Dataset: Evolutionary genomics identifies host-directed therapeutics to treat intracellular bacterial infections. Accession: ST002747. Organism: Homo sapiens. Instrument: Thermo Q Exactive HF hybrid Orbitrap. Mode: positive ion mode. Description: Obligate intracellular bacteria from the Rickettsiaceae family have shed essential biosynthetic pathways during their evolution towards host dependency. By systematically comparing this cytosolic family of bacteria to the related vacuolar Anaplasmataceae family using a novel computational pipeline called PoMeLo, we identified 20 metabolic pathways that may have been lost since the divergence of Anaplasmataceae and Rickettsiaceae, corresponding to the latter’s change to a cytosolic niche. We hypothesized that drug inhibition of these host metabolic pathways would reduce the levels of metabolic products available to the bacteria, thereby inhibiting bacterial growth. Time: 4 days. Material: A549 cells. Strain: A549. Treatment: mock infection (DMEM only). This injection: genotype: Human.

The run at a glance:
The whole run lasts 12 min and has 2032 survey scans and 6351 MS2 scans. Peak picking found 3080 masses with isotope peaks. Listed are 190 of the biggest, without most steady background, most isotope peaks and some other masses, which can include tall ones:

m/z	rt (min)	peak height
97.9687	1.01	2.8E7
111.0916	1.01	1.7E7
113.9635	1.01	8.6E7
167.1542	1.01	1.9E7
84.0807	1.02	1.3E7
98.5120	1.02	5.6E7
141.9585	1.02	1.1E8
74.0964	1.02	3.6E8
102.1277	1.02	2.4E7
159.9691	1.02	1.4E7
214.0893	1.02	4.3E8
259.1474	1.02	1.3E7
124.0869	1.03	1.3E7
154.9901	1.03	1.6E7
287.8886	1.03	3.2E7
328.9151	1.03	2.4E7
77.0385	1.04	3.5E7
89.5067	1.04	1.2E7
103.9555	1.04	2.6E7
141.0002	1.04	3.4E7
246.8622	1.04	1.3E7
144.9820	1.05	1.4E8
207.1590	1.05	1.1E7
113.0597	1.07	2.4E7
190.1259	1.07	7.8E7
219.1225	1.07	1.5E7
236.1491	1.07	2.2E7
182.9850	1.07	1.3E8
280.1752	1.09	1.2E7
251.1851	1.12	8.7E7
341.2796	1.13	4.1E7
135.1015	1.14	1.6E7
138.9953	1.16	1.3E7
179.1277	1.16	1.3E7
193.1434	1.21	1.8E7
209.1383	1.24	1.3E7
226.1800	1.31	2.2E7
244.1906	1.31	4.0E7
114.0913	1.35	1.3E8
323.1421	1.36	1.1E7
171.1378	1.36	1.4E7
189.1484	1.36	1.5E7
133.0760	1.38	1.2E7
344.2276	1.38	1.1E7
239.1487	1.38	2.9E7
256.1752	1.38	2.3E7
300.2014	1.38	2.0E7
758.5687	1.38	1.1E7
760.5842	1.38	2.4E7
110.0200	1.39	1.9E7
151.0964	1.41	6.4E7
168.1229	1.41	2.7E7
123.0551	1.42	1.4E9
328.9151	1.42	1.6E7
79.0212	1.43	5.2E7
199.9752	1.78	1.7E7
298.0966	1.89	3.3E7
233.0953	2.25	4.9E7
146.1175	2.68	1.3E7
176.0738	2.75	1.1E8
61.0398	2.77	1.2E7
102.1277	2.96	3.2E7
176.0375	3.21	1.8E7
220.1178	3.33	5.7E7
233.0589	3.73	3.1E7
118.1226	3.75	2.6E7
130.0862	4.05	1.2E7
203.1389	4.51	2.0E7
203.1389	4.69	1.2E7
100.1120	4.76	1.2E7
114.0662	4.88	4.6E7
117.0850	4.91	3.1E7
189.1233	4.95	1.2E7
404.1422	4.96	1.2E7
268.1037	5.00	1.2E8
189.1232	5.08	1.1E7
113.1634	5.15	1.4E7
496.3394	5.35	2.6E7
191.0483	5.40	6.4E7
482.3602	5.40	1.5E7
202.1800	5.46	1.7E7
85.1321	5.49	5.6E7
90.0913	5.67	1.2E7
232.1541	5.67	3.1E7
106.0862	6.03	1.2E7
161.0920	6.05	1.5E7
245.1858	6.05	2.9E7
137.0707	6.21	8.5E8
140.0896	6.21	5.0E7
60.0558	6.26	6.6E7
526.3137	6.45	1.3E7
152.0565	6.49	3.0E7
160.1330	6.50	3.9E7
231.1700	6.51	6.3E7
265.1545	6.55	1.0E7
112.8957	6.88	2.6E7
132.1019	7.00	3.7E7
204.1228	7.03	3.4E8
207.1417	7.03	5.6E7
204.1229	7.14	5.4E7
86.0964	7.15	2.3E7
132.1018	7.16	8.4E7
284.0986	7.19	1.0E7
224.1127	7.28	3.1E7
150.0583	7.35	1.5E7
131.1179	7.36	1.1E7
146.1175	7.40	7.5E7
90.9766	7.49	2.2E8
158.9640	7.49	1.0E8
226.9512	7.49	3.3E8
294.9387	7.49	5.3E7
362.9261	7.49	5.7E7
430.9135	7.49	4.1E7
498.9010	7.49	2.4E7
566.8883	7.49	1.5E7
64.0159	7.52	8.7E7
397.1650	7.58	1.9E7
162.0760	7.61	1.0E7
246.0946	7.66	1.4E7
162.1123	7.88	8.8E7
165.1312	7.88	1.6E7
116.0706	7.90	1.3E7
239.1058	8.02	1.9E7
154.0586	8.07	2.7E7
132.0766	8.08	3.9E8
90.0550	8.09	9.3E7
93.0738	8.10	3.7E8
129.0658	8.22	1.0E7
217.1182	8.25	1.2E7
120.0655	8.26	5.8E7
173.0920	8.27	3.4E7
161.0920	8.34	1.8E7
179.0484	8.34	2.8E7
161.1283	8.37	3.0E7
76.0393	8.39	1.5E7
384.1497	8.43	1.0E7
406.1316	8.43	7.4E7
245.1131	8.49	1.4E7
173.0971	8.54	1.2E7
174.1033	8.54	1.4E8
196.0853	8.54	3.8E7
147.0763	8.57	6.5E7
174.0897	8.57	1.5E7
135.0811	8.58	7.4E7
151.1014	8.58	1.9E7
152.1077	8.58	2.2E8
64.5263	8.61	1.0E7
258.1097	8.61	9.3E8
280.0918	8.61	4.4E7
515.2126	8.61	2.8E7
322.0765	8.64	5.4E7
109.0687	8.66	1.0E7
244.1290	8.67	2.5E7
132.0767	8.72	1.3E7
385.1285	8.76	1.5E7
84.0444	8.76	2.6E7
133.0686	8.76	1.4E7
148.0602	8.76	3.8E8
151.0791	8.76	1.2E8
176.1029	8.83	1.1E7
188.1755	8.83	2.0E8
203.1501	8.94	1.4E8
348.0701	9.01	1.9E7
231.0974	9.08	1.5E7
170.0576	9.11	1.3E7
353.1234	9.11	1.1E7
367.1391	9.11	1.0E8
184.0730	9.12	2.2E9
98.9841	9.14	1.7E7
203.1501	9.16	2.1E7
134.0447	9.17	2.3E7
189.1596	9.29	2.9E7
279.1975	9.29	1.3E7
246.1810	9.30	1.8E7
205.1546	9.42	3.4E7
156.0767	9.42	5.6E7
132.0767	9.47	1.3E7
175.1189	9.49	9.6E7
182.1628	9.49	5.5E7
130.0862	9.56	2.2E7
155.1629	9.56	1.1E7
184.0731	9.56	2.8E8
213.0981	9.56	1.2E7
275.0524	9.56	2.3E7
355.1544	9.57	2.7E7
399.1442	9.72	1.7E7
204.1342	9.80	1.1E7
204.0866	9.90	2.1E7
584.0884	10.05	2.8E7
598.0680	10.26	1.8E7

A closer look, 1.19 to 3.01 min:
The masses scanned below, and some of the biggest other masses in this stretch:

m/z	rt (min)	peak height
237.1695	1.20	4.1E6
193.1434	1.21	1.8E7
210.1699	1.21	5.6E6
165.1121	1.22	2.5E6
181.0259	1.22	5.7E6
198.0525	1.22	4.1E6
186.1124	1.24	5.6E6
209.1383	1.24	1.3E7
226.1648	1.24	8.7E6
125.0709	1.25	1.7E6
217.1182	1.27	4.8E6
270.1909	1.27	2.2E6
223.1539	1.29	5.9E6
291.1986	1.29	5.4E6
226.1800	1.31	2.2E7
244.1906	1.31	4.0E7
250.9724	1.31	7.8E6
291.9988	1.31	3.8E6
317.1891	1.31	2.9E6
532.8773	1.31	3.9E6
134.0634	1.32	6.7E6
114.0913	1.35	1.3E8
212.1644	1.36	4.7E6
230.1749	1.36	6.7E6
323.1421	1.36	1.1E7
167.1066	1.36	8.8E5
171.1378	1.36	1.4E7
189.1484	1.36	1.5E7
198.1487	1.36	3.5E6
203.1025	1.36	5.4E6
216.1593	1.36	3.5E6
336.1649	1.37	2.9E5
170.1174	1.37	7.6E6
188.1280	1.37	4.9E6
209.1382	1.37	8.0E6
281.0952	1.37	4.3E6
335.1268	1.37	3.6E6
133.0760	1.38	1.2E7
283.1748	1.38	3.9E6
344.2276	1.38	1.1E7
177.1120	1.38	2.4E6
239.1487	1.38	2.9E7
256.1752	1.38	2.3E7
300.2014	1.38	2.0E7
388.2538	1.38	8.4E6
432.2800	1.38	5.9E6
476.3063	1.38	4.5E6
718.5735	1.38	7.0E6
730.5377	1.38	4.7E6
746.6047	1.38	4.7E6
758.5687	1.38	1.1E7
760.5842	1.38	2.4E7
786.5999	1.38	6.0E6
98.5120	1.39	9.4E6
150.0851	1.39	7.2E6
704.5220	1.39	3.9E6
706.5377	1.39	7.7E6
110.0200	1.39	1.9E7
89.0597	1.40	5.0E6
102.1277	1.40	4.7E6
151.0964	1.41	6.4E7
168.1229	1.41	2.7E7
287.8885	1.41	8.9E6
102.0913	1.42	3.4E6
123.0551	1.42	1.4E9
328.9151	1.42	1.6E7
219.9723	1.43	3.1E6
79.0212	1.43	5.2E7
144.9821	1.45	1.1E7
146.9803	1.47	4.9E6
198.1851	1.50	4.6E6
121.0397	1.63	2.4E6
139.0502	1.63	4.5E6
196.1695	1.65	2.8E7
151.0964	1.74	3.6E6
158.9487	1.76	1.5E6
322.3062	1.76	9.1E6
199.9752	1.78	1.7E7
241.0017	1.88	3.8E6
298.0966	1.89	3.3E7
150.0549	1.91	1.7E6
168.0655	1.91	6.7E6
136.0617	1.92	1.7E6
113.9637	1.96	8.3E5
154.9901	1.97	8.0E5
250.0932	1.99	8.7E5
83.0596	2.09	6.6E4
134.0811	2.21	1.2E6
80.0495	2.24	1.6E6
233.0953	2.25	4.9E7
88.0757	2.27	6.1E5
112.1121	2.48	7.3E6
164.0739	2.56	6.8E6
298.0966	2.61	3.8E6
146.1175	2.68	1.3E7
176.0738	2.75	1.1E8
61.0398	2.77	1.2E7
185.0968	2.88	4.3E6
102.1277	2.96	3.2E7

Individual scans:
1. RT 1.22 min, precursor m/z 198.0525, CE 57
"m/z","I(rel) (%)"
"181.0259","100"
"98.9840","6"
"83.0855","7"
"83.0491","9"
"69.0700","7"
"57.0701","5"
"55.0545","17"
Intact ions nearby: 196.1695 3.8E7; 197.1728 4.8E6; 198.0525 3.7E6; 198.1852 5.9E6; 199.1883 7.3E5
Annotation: Composition C5H13NO5P+; not identified further. This ion alone may not settle the call. Estimated probability 0.94.
Peak assignments: 181.0259 = C5H10O5P+ loss of NH3 | 98.9840 = H4O4P+ loss of C5H9NO | 83.0491 = C5H7O+ | 69.0700 = C5H9+ | 57.0701 = C4H9+ | 55.0545 = C4H7+

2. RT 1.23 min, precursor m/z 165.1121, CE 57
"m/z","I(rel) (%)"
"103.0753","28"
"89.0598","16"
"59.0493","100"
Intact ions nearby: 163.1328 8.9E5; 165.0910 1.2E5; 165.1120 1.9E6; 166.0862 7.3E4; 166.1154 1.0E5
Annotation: Likely Triethylene glycol monomethyl ether, COCCOCCOCCO (C7H16O4, [M+H]+). Estimated probability 0.75. Class: Organooxygen compounds.
Structure candidates for C7H16O4 [M+H]+, most likely first: Triethylene glycol monomethyl ether, COCCOCCOCCO: 0.75 | something else: 0.25
Peak assignments: 103.0753 = C5H11O2+ (*CCOCCOC) | 89.0598 = C4H9O2+ loss of C3H8O2 | 59.0493 = C3H7O+

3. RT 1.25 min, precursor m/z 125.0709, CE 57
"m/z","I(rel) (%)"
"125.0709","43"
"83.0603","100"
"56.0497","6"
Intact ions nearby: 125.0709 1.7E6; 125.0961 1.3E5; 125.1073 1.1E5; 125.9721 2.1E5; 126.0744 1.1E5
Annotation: Likely formula C6H8N2O ([M+H]+, ion C6H9N2O+). Estimated probability 0.79.
Peak assignments: 125.0709 = C6H9N2O+ (precursor) | 83.0603 = C4H7N2+ loss of C2H2O | 56.0497 = C3H6N+ loss of C3H3NO

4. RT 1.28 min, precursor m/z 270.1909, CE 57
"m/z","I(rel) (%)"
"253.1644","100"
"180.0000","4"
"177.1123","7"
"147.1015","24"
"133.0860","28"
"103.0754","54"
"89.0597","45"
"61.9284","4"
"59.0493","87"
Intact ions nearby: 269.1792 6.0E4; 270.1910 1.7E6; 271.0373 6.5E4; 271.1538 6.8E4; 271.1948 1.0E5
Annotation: Best structure, with high confidence: 2,5,8,11,14-Pentaoxahexadecan-16-ol, COCCOCCOCCOCCOCCO (C11H24O6, [M+NH4]+). Estimated probability 0.90. Class: Organooxygen compounds.
Structure candidates for C11H24O6 [M+NH4]+, most likely first: 2,5,8,11,14-Pentaoxahexadecan-16-ol, COCCOCCOCCOCCOCCO: 0.90 | something else: 0.10
Peak assignments: 253.1644 = C11H25O6+ loss of NH3 | 177.1123 = C8H17O4+ | 147.1015 = C7H15O3+ (*CCOCCOCCOC) | 133.0860 = C6H13O3+ | 103.0754 = C5H11O2+ (*CCOCCOC) | 89.0597 = C4H9O2+ | 59.0493 = C3H7O+

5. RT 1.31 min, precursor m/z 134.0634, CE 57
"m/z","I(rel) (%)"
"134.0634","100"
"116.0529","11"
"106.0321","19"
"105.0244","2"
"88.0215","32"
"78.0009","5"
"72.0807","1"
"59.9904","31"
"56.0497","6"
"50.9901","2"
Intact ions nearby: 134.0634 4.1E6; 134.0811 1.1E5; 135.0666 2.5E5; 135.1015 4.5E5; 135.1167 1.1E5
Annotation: Likely formula C5H11NOS ([M+H]+, ion C5H12NOS+). Estimated probability 0.98.
Peak assignments: 134.0634 = C5H12NOS+ (precursor) | 116.0529 = C5H10NS+ loss of H2O | 106.0321 = C3H8NOS+ loss of C2H4 | 88.0215 = C3H6NS+ loss of C2H6O | 78.0009 = CH4NOS+ loss of C4H8 | 72.0807 = C4H10N+ loss of CH2OS | 59.9904 = CH2NS+ loss of C4H10O | 56.0497 = C3H6N+ loss of C2H6OS | 50.9901 = H3OS+ loss of C5H9N

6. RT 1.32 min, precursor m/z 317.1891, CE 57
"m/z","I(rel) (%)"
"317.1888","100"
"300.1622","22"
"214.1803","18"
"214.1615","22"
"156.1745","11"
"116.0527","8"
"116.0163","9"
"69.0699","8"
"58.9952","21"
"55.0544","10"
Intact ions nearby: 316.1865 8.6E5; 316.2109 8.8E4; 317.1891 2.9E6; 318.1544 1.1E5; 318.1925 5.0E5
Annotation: Likely formula C15H28N2O3S ([M+H]+, ion C15H29N2O3S+). Estimated probability 0.95. Class: Carboxylic acids and derivatives.
Structure candidates for C15H28N2O3S [M+H]+, most likely first: CCCCCCCCCC1NC(C(=O)NCC(=O)O)CS1 (in silico): 0.22 | something else: 0.78
Peak assignments: 317.1888 = C15H29N2O3S+ (precursor) | 300.1622 = C15H26NO3S+ loss of NH3 | 214.1803 = C12H24NO2+ | 214.1615 = C12H24NS+ | 156.1745 = C10H22N+ | 116.0527 = C5H10NS+ | 116.0163 = C4H6NOS+ | 69.0699 = C5H9+ | 58.9952 = C2H3S+ | 55.0544 = C4H7+

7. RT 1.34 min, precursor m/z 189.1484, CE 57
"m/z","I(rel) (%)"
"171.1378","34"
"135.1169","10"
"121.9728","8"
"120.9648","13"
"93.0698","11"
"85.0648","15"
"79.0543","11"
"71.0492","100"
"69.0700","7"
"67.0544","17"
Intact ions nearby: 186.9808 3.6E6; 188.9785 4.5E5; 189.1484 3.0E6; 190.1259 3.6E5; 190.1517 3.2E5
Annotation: Likely formula C10H20O3 ([M+H]+, ion C10H21O3+). Estimated probability 0.94.
Structure candidates for C10H20O3 [M+H]+, most likely first: 10-Hydroxydecanoic acid, O=C(O)CCCCCCCCCO: 0.06 | 2,6-Dimethyl-7-octene-2,3,6-triol, C=CC(C)(O)CCC(O)C(C)(C)O: 0.04 | something else: 0.90
Peak assignments: 171.1378 = C10H19O2+ loss of H2O | 135.1169 = C10H15+ loss of 3 H2O | 93.0698 = C7H9+ | 85.0648 = C5H9O+ | 79.0543 = C6H7+ | 71.0492 = C4H7O+ | 69.0700 = C5H9+ | 67.0544 = C5H7+

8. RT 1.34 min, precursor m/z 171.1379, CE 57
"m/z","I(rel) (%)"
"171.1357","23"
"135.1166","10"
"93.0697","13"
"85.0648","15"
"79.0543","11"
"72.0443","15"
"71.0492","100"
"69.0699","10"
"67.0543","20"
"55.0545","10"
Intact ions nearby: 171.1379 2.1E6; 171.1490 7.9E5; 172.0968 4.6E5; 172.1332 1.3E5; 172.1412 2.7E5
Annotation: Comes out with scan 7, and together they fit one molecule, C10H20O3, as [M+H]+ there and [M+H-H2O]+ here. That would make the ion C10H19O2+.
Peak assignments: 135.1166 = C10H15+ loss of 2 H2O | 93.0697 = C7H9+ | 85.0648 = C5H9O+ loss of C5H10O | 79.0543 = C6H7+ | 71.0492 = C4H7O+ | 69.0699 = C5H9+ | 67.0543 = C5H7+ | 55.0545 = C4H7+

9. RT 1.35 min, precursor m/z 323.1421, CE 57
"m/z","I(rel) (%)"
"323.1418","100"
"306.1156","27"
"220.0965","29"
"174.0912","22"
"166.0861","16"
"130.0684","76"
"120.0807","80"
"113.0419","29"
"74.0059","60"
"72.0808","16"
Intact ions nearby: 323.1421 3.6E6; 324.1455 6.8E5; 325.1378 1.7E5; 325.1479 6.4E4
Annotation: Likely formula C16H22N2O3S ([M+H]+, ion C16H23N2O3S+). Estimated probability 0.97. Class: Carboxylic acids and derivatives.
Peak assignments: 323.1418 = C16H23N2O3S+ (precursor) | 306.1156 = C16H20NO3S+ loss of NH3 | 220.0965 = C12H14NO3+ | 174.0912 = C11H12NO+ | 166.0861 = C9H12NO2+ | 130.0684 = C6H12NS+ | 120.0807 = C8H10N+ | 113.0419 = C6H9S+ | 74.0059 = C2H4NS+ | 72.0808 = C4H10N+

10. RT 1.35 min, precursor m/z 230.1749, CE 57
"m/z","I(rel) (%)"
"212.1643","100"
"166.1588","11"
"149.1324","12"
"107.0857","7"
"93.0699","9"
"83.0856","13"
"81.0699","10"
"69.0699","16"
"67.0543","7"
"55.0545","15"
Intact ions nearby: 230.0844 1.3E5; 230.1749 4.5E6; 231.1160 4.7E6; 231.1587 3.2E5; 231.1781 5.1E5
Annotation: Likely formula C12H23NO3 ([M+H]+, ion C12H24NO3+). Estimated probability 0.95. Class: Fatty Acyls.
Structure candidates for C12H23NO3 [M+H]+, most likely first: 12-amino-12-oxododecanoic acid, NC(=O)CCCCCCCCCCC(=O)O (in silico): 0.21 | something else: 0.79
Peak assignments: 212.1643 = C12H22NO2+ loss of H2O | 166.1588 = C11H20N+ loss of CH2O2 + H2O | 149.1324 = C11H17+ | 107.0857 = C8H11+ | 93.0699 = C7H9+ | 83.0856 = C6H11+ | 81.0699 = C6H9+ | 69.0699 = C5H9+ | 67.0543 = C5H7+ | 55.0545 = C4H7+

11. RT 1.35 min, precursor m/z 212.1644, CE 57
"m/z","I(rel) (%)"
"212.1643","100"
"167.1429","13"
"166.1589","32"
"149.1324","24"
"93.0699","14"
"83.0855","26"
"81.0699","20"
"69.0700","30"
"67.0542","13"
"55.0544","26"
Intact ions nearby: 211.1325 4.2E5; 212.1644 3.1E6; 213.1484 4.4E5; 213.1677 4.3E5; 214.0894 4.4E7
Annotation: Elutes with scan 10, and the two masses fit one molecule, C12H23NO3, as [M+H]+ there and [M+H-H2O]+ here. The ion is then C12H22NO2+.
Peak assignments: 212.1643 = C12H22NO2+ (precursor) | 167.1429 = C11H19O+ loss of CH3NO | 166.1589 = C11H20N+ loss of CH2O2 | 149.1324 = C11H17+ loss of CH5NO2 | 93.0699 = C7H9+ | 83.0855 = C6H11+ | 81.0699 = C6H9+ | 69.0700 = C5H9+ | 67.0542 = C5H7+ | 55.0544 = C4H7+

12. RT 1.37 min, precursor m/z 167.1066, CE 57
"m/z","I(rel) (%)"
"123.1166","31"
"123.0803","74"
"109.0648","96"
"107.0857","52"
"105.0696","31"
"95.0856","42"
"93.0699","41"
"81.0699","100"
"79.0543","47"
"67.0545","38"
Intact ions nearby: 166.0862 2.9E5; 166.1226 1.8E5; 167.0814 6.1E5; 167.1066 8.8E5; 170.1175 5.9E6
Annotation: Likely formula C10H14O2 ([M+H]+, ion C10H15O2+). Estimated probability 0.72.
Peak assignments: 123.1166 = C9H15+ loss of CO2 | 123.0803 = C8H11O+ loss of C2H4O | 109.0648 = C7H9O+ loss of C3H6O | 107.0857 = C8H11+ loss of C2H4O2 | 105.0696 = C8H9+ loss of C2H6O2 | 95.0856 = C7H11+ loss of C3H4O2 | 93.0699 = C7H9+ loss of C3H6O2 | 81.0699 = C6H9+ loss of C4H6O2 | 79.0543 = C6H7+ loss of C4H8O2 | 67.0545 = C5H7+

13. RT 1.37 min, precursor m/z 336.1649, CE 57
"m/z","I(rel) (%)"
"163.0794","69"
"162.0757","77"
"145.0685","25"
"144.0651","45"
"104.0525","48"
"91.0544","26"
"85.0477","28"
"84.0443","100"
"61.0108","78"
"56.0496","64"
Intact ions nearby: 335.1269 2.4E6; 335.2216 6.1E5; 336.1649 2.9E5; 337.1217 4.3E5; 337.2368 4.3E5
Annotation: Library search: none. No confident formula. By mass alone: 162.0757 C6H12NO4+, 144.0651 C6H10NO3+, 91.0544 C7H7+, 84.0443 C4H6NO+, 56.0496 C3H6N+. Possible markers: 91.0544 (benzyl or tropylium), 84.0443 (glutamate or glutamine fragment). The spectrum may be mixed.

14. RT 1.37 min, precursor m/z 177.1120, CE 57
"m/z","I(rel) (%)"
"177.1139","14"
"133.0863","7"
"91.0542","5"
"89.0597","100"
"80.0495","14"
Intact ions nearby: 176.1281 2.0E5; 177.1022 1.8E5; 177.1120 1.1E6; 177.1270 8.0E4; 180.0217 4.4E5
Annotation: Composition C8H17O4+; not identified further. Estimated probability 1.00.
Peak assignments: 177.1139 = C8H17O4+ (precursor) | 133.0863 = C6H13O3+ loss of C2H4O | 91.0542 = C7H7+ | 89.0597 = C4H9O2+ loss of C4H8O2

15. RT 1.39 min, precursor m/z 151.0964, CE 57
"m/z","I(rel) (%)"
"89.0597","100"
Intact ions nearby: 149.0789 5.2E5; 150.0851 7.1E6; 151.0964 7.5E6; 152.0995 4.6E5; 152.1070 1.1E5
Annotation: Composition C6H15O4+; not identified further. Estimated probability 1.00. Class: Organooxygen compounds.
Peak assignments: 89.0597 = C4H9O2+ loss of C2H6O2

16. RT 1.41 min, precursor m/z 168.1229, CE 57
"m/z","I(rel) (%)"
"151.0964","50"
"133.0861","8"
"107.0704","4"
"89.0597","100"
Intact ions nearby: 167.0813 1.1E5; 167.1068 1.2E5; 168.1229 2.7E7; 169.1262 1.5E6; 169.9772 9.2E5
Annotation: Likely Triethylene glycol, OCCOCCOCCO (C6H14O4, [M+NH4]+). Estimated probability 0.81. Class: Organooxygen compounds.
Structure candidates for C6H14O4 [M+NH4]+, most likely first: Triethylene glycol, OCCOCCOCCO: 0.81 | something else: 0.19
Peak assignments: 151.0964 = C6H15O4+ loss of NH3 | 133.0861 = C6H13O3+ loss of H2O + NH3 | 107.0704 = C4H11O3+ (*OCCOCCO) | 89.0597 = C4H9O2+ (*CCOCCO)

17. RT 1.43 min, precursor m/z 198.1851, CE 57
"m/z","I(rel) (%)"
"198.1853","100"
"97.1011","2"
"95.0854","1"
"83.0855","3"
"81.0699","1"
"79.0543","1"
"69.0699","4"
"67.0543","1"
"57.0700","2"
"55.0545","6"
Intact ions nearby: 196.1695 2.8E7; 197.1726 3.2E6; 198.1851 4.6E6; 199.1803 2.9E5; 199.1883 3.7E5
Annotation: Composition C12H24NO+; not identified further. Estimated probability 1.00.
Structure candidates, most likely first: Azacyclotridecan-2-one, O=C1CCCCCCCCCCCN1 as [M+H]+: 0.45 | 5-aminododecanoic acid, CCCCCCCC(N)CCCC(=O)O as [M+H-H2O]+: 0.03 | something else: 0.52
Peak assignments: 198.1853 = C12H24NO+ (precursor) | 97.1011 = C7H13+ | 95.0854 = C7H11+ | 83.0855 = C6H11+ | 81.0699 = C6H9+ | 79.0543 = C6H7+ | 69.0699 = C5H9+ | 67.0543 = C5H7+ | 57.0700 = C4H9+ | 55.0545 = C4H7+

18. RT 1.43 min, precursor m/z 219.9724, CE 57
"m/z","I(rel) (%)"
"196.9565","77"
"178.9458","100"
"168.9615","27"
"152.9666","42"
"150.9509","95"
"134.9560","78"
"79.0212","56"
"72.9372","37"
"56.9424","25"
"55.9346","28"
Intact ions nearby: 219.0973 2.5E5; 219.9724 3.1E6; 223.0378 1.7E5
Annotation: Reads as inorganic or metal-containing ion. Estimated probability 0.80.

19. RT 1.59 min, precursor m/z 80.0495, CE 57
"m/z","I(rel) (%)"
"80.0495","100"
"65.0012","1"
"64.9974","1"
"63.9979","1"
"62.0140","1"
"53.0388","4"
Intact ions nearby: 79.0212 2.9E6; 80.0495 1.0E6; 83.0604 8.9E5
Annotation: Composition C5H6N+; not identified further. Possibly formed in the source. Estimated probability 0.96.
Peak assignments: 80.0495 = C5H6N+ (precursor) | 53.0388 = C4H5+ loss of HCN

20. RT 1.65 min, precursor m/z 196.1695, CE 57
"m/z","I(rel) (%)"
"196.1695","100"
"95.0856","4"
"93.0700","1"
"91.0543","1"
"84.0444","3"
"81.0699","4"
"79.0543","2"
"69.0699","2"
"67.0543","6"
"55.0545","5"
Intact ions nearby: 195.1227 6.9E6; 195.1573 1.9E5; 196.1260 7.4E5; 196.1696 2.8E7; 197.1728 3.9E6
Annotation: Likely formula C12H21NO ([M+H]+, ion C12H22NO+). Estimated probability 0.75.
Structure candidates for C12H21NO [M+H]+, most likely first: 5-[(E)-oct-1-enyl]pyrrolidin-2-one, CCCCCCC=CC1CCC(=O)N1: 0.16 | something else: 0.84
Peak assignments: 196.1695 = C12H22NO+ (precursor) | 95.0856 = C7H11+ | 93.0700 = C7H9+ | 91.0543 = C7H7+ | 84.0444 = C4H6NO+ | 81.0699 = C6H9+ | 79.0543 = C6H7+ | 69.0699 = C5H9+ | 67.0543 = C5H7+ | 55.0545 = C4H7+

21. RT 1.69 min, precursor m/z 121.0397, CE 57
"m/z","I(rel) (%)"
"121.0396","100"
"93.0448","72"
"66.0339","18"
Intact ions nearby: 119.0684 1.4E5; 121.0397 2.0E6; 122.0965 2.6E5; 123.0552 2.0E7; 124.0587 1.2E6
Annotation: Likely formula C6H4N2O ([M+H]+, ion C6H5N2O+). Estimated probability 0.91.
Peak assignments: 121.0396 = C6H5N2O+ (precursor) | 93.0448 = C5H5N2+ loss of CO | 66.0339 = C4H4N+ loss of C2HNO

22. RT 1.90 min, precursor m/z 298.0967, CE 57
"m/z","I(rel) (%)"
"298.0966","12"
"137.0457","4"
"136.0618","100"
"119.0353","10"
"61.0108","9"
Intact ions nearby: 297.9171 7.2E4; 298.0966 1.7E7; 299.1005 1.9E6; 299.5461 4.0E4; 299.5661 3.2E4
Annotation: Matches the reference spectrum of 5'-methylthioadenosine. Formula C11H15N5O3S, ion [M+H]+, structure CSCC1OC(n2cnc3c(N)ncnc32)C(O)C1O. (Nucleosides, nucleotides, and analogues > 5-deoxyribonucleosides).
Peak assignments: 298.0966 = C11H16N5O3S+ (precursor) | 137.0457 = C5H5N4O+ | 136.0618 = C5H6N5+ protonated adenine | 119.0353 = C5H3N4+ | 61.0108 = C2H5S+

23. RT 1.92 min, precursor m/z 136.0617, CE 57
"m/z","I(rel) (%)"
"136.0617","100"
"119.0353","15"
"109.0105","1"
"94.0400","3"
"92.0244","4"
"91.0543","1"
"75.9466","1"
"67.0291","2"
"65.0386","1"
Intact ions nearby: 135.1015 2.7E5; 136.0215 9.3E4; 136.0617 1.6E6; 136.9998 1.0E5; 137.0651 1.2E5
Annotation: Composition C5H6N5+; not identified further. Estimated probability 1.00. Class: Imidazopyrimidines.
Peak assignments: 136.0617 = C5H6N5+ (precursor) | 119.0353 = C5H3N4+ loss of NH3 | 94.0400 = C4H4N3+ loss of CH2N2 | 92.0244 = C4H2N3+ loss of CH4N2 | 67.0291 = C3H3N2+ loss of C2H3N3

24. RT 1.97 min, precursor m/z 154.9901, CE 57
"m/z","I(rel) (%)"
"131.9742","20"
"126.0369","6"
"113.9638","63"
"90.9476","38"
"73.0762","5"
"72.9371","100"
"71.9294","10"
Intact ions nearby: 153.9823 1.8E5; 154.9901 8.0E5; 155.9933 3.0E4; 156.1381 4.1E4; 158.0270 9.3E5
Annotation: Reads as inorganic or metal-containing ion. Estimated probability 0.80.

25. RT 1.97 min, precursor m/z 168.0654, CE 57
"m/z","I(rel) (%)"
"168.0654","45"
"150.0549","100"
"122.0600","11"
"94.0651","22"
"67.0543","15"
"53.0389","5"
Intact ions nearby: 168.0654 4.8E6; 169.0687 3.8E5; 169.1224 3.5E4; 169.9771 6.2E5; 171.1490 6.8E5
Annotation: Likely formula C8H9NO3 ([M+H]+, ion C8H10NO3+). Estimated probability 1.00. Class: Pyridines and derivatives.
Structure candidates for C8H9NO3 [M+H]+, most likely first: Pyridoxal, Cc1ncc(CO)c(C=O)c1O: 0.15 | something else: 0.85
Peak assignments: 168.0654 = C8H10NO3+ (precursor) | 150.0549 = C8H8NO2+ loss of H2O | 122.0600 = C7H8NO+ loss of CH2O2 | 94.0651 = C6H8N+ loss of C2H2O3 | 67.0543 = C5H7+ | 53.0389 = C4H5+

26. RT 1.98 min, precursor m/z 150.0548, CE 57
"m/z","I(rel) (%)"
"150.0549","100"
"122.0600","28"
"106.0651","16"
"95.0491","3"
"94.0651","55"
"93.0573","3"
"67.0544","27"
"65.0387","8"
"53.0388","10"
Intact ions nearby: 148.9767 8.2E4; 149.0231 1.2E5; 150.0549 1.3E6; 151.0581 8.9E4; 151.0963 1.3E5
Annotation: Comes out with scan 25, and the two masses fit one molecule, C8H9NO3, as [M+H]+ there and [M+H-H2O]+ here. So this ion is probably C8H8NO2+.
Peak assignments: 150.0549 = C8H8NO2+ (precursor) | 122.0600 = C7H8NO+ loss of CO | 106.0651 = C7H8N+ loss of CO2 | 95.0491 = C6H7O+ loss of C2HNO | 94.0651 = C6H8N+ loss of C2O2 | 67.0544 = C5H7+ loss of C3HNO2 | 65.0387 = C5H5+ loss of C3H3NO2 | 53.0388 = C4H5+ loss of C4H3NO2

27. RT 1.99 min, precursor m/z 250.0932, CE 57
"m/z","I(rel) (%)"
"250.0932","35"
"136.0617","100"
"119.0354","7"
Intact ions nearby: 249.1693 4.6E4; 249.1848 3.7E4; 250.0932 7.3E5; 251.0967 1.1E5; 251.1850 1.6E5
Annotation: Likely formula C10H11N5O3 ([M+H]+, ion C10H12N5O3+). This scan alone may not settle the call. Estimated probability 0.79.
Structure candidates for C10H11N5O3 [M+H]+, most likely first: Nc1ncnc2c1ncn2C1OC(CO)C=C1O: 0.09 | Nc1ncnc2c1ncn2C1C=C(O)C(CO)O1 (in silico): 0.05 | Nc1ncnc2c1ncn2C1OC(CO)C2OC21: 0.03 | something else: 0.83
Peak assignments: 250.0932 = C10H12N5O3+ (precursor) | 136.0617 = C5H6N5+ | 119.0354 = C5H3N4+

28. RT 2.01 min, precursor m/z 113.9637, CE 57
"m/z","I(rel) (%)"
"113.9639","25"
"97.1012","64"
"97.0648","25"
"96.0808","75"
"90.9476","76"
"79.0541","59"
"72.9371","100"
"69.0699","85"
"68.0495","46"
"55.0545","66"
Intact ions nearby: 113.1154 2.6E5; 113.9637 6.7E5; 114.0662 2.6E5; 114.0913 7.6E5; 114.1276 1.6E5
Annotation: Probably not a sample metabolite as such: iron adduct ion, FeC2H4NO+. Estimated probability 0.97. The spectrum may be mixed.

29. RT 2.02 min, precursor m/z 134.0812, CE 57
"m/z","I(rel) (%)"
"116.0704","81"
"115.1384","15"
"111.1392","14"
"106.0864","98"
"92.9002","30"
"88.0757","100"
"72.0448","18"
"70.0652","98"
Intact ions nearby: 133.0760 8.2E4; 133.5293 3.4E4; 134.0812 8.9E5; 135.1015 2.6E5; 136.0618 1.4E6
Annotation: [M+H]+ of N,N-Bis(2-hydroxyethyl)formamide (C5H11NO3); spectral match. O=CN(CCO)CCO.
Peak assignments: 116.0704 = C5H10NO2+ loss of H2O | 106.0864 = C4H12NO2+ loss of CO | 88.0757 = C4H10NO+ loss of CH2O2 | 72.0448 = C3H6NO+ loss of C2H6O2 | 70.0652 = C4H8N+ loss of CH2O2 + H2O

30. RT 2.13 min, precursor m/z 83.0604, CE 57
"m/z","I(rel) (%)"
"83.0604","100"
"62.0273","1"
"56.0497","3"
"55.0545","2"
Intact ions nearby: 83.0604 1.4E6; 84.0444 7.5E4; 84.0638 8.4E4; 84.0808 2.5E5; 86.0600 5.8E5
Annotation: Likely formula C4H6N2 ([M+H]+, ion C4H7N2+). Estimated probability 0.95.
Structure candidates for C4H6N2 [M+H]+, most likely first: Fomepizole, Cc1cn[nH]c1: 0.37 | 4-methylimidazole, Cc1cnc[nH]1: 0.08 | something else: 0.55
Peak assignments: 83.0604 = C4H7N2+ (precursor) | 56.0497 = C3H6N+ loss of HCN

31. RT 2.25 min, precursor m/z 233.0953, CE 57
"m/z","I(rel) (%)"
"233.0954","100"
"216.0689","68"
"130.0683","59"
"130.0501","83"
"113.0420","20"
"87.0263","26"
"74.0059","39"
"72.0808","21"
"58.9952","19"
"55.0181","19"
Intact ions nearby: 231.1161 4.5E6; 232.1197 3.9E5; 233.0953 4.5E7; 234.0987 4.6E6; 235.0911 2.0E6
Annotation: Likely formula C9H16N2O3S ([M+H]+, ion C9H17N2O3S+). Estimated probability 0.99. Class: Carboxylic acids and derivatives.
Peak assignments: 233.0954 = C9H17N2O3S+ (precursor) | 216.0689 = C9H14NO3S+ loss of NH3 | 130.0683 = C6H12NS+ | 130.0501 = C5H8NO3+ | 113.0420 = C6H9S+ | 87.0263 = C4H7S+ | 74.0059 = C2H4NS+ | 72.0808 = C4H10N+ | 58.9952 = C2H3S+ | 55.0181 = C3H3O+

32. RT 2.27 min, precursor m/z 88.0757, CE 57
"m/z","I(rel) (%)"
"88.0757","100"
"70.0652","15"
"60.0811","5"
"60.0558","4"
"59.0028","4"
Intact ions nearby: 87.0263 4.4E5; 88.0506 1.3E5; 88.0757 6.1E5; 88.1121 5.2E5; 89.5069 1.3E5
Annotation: Composition C4H10NO+; not identified further. Possibly formed in the source. Estimated probability 1.00.
Peak assignments: 88.0757 = C4H10NO+ (precursor) | 70.0652 = C4H8N+ loss of H2O | 60.0811 = C3H10N+ loss of CO

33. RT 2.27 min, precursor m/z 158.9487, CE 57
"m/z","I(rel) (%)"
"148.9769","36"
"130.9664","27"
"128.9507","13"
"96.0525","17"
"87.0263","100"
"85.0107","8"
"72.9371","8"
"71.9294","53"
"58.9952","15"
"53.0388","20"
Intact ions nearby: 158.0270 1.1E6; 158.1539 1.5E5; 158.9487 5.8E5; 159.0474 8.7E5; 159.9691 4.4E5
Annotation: Reads as inorganic or metal-containing ion. Estimated probability 0.80. The spectrum may be mixed.

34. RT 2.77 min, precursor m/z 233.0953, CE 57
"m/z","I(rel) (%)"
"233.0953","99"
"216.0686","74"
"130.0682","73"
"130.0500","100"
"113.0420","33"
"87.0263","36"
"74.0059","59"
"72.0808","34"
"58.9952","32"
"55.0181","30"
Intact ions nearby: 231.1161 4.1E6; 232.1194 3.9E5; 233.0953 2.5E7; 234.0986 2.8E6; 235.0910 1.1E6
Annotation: Likely formula C9H16N2O3S ([M+H]+, ion C9H17N2O3S+). Estimated probability 0.99. Class: Carboxylic acids and derivatives.
Peak assignments: 233.0953 = C9H17N2O3S+ (precursor) | 216.0686 = C9H14NO3S+ loss of NH3 | 130.0682 = C6H12NS+ | 130.0500 = C5H8NO3+ | 113.0420 = C6H9S+ | 87.0263 = C4H7S+ | 74.0059 = C2H4NS+ | 72.0808 = C4H10N+ | 58.9952 = C2H3S+ | 55.0181 = C3H3O+

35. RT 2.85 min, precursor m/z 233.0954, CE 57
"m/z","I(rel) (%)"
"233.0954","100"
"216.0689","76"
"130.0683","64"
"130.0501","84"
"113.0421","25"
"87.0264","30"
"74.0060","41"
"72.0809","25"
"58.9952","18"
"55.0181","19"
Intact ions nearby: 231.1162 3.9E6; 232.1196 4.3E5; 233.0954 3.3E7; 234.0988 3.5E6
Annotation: Likely formula C9H16N2O3S ([M+H]+, ion C9H17N2O3S+). Estimated probability 0.99. Class: Carboxylic acids and derivatives.
Peak assignments: 233.0954 = C9H17N2O3S+ (precursor) | 216.0689 = C9H14NO3S+ loss of NH3 | 130.0683 = C6H12NS+ | 130.0501 = C5H8NO3+ | 113.0421 = C6H9S+ | 87.0264 = C4H7S+ | 74.0060 = C2H4NS+ | 72.0809 = C4H10N+ | 58.9952 = C2H3S+ | 55.0181 = C3H3O+

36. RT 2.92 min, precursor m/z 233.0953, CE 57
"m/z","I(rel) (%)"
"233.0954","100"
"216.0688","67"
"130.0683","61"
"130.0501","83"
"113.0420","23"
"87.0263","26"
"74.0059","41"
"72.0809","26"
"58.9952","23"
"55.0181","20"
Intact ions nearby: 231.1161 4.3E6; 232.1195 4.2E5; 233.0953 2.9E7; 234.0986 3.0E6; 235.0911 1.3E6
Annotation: Likely formula C9H16N2O3S ([M+H]+, ion C9H17N2O3S+). Estimated probability 0.99. Class: Carboxylic acids and derivatives.
Peak assignments: 233.0954 = C9H17N2O3S+ (precursor) | 216.0688 = C9H14NO3S+ loss of NH3 | 130.0683 = C6H12NS+ | 130.0501 = C5H8NO3+ | 113.0420 = C6H9S+ | 87.0263 = C4H7S+ | 74.0059 = C2H4NS+ | 72.0809 = C4H10N+ | 58.9952 = C2H3S+ | 55.0181 = C3H3O+

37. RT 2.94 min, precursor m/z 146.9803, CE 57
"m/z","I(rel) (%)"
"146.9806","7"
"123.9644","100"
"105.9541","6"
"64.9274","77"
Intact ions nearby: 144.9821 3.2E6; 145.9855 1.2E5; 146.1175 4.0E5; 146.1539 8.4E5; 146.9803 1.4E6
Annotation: Reads as inorganic or metal-containing ion. Estimated probability 0.80.

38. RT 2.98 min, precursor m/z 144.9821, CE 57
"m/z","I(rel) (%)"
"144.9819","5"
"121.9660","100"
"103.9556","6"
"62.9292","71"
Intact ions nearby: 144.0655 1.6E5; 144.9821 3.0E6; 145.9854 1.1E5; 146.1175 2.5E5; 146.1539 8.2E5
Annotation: Reads as inorganic or metal-containing ion. Estimated probability 0.80.

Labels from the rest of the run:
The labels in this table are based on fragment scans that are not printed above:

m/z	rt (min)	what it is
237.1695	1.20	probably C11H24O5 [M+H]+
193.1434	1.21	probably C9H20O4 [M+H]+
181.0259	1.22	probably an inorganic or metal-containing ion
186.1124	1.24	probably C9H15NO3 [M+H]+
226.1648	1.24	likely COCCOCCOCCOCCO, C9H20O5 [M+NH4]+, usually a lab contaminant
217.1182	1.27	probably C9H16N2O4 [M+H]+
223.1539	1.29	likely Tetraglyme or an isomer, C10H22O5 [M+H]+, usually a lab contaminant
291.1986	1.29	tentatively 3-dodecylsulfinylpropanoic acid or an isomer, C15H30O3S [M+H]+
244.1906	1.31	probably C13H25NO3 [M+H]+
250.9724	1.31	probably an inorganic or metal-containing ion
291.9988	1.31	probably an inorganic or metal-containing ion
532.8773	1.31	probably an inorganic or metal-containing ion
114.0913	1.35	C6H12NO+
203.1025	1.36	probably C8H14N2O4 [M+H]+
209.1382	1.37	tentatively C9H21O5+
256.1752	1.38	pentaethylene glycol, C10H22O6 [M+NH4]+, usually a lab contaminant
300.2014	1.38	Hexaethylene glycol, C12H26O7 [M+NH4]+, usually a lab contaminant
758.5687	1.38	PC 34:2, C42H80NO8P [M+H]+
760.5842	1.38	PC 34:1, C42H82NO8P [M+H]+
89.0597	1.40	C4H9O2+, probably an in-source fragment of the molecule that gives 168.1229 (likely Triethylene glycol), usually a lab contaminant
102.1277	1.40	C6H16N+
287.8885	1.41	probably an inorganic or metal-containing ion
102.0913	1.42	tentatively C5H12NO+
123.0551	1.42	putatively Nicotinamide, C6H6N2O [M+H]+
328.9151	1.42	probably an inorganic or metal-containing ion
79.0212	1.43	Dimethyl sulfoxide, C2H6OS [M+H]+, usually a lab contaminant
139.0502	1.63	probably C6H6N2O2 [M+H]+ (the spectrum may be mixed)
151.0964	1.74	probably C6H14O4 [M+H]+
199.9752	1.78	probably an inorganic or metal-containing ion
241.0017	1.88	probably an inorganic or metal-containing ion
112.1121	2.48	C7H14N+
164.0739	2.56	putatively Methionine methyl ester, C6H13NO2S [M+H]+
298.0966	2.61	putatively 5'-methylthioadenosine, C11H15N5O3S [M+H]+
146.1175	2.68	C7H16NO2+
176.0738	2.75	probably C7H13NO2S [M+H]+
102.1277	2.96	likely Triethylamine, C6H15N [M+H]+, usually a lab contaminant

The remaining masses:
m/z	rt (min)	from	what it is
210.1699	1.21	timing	probably [M+NH4]+ of the molecule that gives 193.1434 (C9H20O4)
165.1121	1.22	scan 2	likely Triethylene glycol monomethyl ether, C7H16O4 [M+H]+, usually a lab contaminant
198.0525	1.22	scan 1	probably C5H13NO5P+
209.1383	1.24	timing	probably [M+H]+ of the molecule that gives 226.1648 (likely COCCOCCOCCOCCO), usually a lab contaminant
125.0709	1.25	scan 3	probably C6H8N2O [M+H]+
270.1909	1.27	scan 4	2,5,8,11,14-Pentaoxahexadecan-16-ol, C11H24O6 [M+NH4]+, usually a lab contaminant
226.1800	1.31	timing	probably [M+H-H2O]+ of the molecule that gives 244.1906 (C13H25NO3)
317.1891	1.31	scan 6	probably C15H28N2O3S [M+H]+
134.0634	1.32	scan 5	probably C5H11NOS [M+H]+
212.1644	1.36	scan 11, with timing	probably [M+H-H2O]+ of the molecule that gives 230.1749 (C12H23NO3)
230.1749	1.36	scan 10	probably C12H23NO3 [M+H]+
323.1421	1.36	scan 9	probably C16H22N2O3S [M+H]+
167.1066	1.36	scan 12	probably C10H14O2 [M+H]+
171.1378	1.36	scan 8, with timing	probably [M+H-H2O]+ of the molecule that gives 189.1484 (C10H20O3)
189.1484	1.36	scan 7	probably C10H20O3 [M+H]+
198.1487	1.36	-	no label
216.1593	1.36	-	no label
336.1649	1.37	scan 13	no label
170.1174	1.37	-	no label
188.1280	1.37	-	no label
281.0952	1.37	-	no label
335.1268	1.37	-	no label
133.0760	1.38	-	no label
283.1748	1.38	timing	probably [M+H]+ of the molecule that gives 300.2014 (Hexaethylene glycol), usually a lab contaminant
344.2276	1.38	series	probably an ethoxylated polymer, one of a series 44.026 Da apart in neutral mass
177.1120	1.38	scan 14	C8H17O4+
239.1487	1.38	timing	probably [M+H]+ of the molecule that gives 256.1752 (pentaethylene glycol), usually a lab contaminant
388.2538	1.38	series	probably an ethoxylated polymer, one of a series 44.026 Da apart in neutral mass
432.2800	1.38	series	probably an ethoxylated polymer, one of a series 44.026 Da apart in neutral mass
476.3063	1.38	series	probably an ethoxylated polymer, one of a series 44.026 Da apart in neutral mass
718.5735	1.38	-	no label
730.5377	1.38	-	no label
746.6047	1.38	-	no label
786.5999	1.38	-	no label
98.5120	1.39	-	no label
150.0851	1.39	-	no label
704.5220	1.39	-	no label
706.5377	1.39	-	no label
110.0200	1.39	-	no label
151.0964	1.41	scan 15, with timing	probably [M+H]+ of the molecule that gives 168.1229 (likely Triethylene glycol), usually a lab contaminant
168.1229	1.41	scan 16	likely Triethylene glycol, C6H14O4 [M+NH4]+, usually a lab contaminant
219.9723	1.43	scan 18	probably an inorganic or metal-containing ion
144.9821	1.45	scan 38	probably an inorganic or metal-containing ion
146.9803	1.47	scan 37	probably an inorganic or metal-containing ion
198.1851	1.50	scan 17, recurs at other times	C12H24NO+ (perhaps background, or a peak's tail)
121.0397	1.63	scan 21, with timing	probably [M+H-H2O]+ of the molecule that gives 139.0502 (C6H6N2O2)
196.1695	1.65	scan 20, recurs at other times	probably C12H21NO [M+H]+ (perhaps background, or a peak's tail)
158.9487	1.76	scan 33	probably an inorganic or metal-containing ion
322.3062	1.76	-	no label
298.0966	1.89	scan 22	putatively 5'-methylthioadenosine, C11H15N5O3S [M+H]+
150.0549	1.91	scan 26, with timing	probably [M+H-H2O]+ of the molecule that gives 168.0655 (C8H9NO3)
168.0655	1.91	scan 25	probably C8H9NO3 [M+H]+
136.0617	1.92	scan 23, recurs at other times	C5H6N5+ (perhaps background, or a peak's tail)
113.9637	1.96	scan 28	probably an iron adduct ion
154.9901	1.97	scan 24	probably an inorganic or metal-containing ion
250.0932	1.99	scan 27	probably C10H11N5O3 [M+H]+
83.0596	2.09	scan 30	probably C4H6N2 [M+H]+
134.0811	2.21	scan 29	putatively N,N-Bis(2-hydroxyethyl)formamide, C5H11NO3 [M+H]+, usually a lab contaminant
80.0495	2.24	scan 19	C5H6N+
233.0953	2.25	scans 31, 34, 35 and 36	probably C9H16N2O3S [M+H]+
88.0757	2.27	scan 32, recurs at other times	C4H10NO+ (perhaps background, or a peak's tail)
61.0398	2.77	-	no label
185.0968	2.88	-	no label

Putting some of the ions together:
- At 1.21 min, 2 masses probably come from one molecule, C9H20O4: 193.1434 [M+H]+ and 210.1699 [M+NH4]+.
- At 1.24 min, 2 masses probably come from one molecule, likely COCCOCCOCCOCCO (C9H20O5), usually a lab contaminant: 226.1648 [M+NH4]+ and 209.1383 [M+H]+.
- At 1.31 min, 2 masses probably come from one molecule, C13H25NO3: 244.1906 [M+H]+ and 226.1800 [M+H-H2O]+.
- At 1.36 min, 2 masses probably come from one molecule, C12H23NO3: 230.1749 [M+H]+ and 212.1644 [M+H-H2O]+.
- At 1.36 min, 2 masses probably come from one molecule, C10H20O3: 189.1484 [M+H]+ and 171.1378 [M+H-H2O]+.
- At 1.38 min, 2 masses probably come from one molecule, pentaethylene glycol (C10H22O6), usually a lab contaminant: 256.1752 [M+NH4]+ and 239.1487 [M+H]+.
- At 1.38 min, 2 masses probably come from one molecule, Hexaethylene glycol (C12H26O7), usually a lab contaminant: 300.2014 [M+NH4]+ and 283.1748 [M+H]+.
- At 1.41 min, 3 masses probably come from one molecule, likely Triethylene glycol (C6H14O4), usually a lab contaminant: 168.1229 [M+NH4]+, 151.0964 [M+H]+ and 89.0597 fragment.
- At 1.63 min, 2 masses probably come from one molecule, C6H6N2O2: 139.0502 [M+H]+ and 121.0397 [M+H-H2O]+.
- At 1.91 min, 2 masses probably come from one molecule, C8H9NO3: 168.0655 [M+H]+ and 150.0549 [M+H-H2O]+.